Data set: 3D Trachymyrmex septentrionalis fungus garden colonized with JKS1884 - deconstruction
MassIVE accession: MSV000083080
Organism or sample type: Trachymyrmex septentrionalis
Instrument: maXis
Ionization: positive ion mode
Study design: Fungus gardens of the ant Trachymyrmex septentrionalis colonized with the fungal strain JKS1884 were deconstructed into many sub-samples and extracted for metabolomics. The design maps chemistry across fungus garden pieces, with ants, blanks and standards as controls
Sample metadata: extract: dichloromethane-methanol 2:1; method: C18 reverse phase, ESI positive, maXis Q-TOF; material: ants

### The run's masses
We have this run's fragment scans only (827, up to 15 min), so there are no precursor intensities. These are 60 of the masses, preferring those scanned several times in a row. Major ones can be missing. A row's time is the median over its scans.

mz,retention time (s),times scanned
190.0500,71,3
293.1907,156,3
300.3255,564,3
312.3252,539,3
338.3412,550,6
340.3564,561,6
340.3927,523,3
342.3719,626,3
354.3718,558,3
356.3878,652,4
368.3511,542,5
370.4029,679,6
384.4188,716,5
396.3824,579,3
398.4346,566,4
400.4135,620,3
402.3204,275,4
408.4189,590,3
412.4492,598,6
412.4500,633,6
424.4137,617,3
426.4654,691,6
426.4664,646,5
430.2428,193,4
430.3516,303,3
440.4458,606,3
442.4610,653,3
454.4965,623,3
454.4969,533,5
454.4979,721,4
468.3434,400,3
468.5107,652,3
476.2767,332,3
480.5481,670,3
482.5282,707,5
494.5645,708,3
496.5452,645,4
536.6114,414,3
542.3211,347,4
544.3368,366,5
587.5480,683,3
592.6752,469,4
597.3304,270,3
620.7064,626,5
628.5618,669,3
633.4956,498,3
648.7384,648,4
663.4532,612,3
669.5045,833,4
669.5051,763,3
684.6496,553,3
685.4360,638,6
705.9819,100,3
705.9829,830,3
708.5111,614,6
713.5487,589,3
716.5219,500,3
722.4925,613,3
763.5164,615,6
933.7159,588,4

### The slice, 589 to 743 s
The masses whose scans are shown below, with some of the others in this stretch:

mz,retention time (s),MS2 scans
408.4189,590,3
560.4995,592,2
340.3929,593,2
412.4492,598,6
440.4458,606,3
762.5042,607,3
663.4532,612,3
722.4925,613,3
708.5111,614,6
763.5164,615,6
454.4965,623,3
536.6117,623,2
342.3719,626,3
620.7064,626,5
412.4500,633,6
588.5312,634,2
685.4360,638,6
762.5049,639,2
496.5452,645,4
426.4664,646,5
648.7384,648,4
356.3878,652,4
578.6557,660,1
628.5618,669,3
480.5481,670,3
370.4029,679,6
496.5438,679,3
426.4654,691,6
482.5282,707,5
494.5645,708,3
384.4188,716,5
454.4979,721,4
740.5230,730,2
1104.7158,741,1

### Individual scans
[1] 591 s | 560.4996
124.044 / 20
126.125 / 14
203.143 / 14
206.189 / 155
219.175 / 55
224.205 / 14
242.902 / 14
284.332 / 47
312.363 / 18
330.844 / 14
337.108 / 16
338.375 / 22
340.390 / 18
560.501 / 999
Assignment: A weak lead: Cer 34:1;O2, C34H67NO3, [M+Na]+. Another ion of the same compound would help confirm this.

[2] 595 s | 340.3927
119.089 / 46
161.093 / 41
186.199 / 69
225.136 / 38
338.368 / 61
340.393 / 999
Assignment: Best ion formula, uncertain: C23H50N+. Possibly formed in the source.

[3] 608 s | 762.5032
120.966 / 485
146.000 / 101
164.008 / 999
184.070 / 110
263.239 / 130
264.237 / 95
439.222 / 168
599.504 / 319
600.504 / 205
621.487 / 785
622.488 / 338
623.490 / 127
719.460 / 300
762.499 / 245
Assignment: Peaks explained: 719.460 C39H69NaO8P+, 439.222 C21H37NaO6P+, 263.239 C18H31O+, 164.008 C2H8NNaO4P+. Ion formula C41H74NNaO8P+; adduct and structure open. Class: Glycerophospholipids.

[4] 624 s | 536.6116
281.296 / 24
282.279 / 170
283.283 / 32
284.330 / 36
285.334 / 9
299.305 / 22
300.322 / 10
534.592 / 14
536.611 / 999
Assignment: Best ion formula, uncertain: C37H78N+.

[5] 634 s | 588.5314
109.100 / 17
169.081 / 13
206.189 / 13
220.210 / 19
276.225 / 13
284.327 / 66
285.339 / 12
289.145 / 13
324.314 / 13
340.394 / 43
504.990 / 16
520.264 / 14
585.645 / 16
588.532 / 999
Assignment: Ion formula C36H71NNaO3+; adduct and structure open. Another ion of the same compound would help confirm this.

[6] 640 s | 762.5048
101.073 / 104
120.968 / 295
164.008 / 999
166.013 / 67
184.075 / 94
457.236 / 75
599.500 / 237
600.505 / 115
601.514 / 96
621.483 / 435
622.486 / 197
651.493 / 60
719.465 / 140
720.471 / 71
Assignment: Fragment formulas: 599.500 C37H68NaO4+, 164.008 C2H8NNaO4P+, 120.968 C2H2O4P+. Ion formula C41H74NNaO8P+; adduct and structure open. Class: Glycerophospholipids.

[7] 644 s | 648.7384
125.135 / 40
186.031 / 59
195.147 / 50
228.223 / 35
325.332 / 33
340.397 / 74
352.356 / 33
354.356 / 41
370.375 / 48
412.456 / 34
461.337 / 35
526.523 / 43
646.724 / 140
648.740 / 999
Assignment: Best ion formula, uncertain: C45H94N+.

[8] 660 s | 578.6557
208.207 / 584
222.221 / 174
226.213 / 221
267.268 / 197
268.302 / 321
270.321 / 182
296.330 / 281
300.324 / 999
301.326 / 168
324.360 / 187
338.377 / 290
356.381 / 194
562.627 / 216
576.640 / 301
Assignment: No confident match or formula.

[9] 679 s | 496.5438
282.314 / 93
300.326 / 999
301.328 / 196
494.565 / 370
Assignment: Ion formula C33H70NO+; adduct and structure open.

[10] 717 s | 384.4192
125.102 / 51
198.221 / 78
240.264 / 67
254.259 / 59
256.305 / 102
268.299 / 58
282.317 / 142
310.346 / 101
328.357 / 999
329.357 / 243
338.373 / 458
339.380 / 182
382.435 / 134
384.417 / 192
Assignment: Fragments: 328.357 C21H46NO+, 310.346 C21H44N+, 282.317 C19H40N+, 268.299 C18H38N+. Ion formula C25H54NO+; adduct and structure open.

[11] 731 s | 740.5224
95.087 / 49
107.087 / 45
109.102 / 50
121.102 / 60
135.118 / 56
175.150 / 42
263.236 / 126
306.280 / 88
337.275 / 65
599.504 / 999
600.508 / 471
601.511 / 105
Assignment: Assigned ions: 599.504 C39H67O4+, 337.275 C21H37O3+, 306.280 C20H36NO+. Fragments are those of a phosphatidylethanolamine. Mass fits PE 36:4, C41H74NO8P, as [M+H]+.

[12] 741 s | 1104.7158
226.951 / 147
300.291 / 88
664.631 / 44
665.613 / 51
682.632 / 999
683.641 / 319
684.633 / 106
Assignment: Fragments: 682.632 C42H84NO5+, 300.291 C18H38NO2+. Tentatively MIPC-D (C24), CCCCCCCCCCCCCCCCCCCCCC(O)C(O)C(=O)NC(COP(=O)(O)OC1C(O)C(O)C(O)C(O)C1OC1OC(CO)C(O)C(O)C1O)C(O)C(O)CCCCCCCCCCCCCC or a related isomer (C54H106NO19P, [M+H]+).
Chance of each structure for C54H106NO19P [M+H]+: MIPC-D (C24), CCCCCCCCCCCCCCCCCCCCCC(O)C(O)C(=O)NC(COP(=O)(O)OC1C(O)C(O)C(O)C(O)C1OC1OC(CO)C(O)C(O)C1O)C(O)C(O)CCCCCCCCCCCCCC 0.10 | none of these 0.90

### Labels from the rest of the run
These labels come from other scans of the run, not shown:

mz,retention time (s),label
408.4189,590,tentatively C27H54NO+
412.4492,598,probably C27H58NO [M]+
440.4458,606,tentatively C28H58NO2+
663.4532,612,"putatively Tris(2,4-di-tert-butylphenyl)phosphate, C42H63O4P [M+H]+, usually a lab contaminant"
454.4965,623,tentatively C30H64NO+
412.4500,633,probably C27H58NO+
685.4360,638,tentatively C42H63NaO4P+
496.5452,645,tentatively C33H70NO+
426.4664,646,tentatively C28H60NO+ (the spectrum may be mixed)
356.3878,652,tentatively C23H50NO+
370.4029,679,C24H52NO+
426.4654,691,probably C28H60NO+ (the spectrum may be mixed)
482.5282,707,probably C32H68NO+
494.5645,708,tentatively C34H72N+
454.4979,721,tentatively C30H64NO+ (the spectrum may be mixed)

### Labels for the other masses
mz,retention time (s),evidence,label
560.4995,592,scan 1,"tentatively Cer 34:1;O2, C34H67NO3 [M+Na]+"
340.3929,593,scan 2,tentatively C23H50N+
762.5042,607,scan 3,C41H74NNaO8P+
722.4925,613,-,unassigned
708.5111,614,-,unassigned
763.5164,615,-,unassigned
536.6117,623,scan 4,tentatively C37H78N+
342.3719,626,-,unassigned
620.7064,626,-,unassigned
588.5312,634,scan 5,probably C36H71NNaO3+
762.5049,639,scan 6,C41H74NNaO8P+
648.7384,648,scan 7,tentatively C45H94N+
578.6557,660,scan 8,unassigned
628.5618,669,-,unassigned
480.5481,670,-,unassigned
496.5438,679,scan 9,C33H70NO+
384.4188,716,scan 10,C25H54NO+
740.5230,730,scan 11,"PE 36:4, C41H74NO8P [M+H]+"
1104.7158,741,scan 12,"tentatively MIPC-D (C24) or an isomer, C54H106NO19P [M+H]+"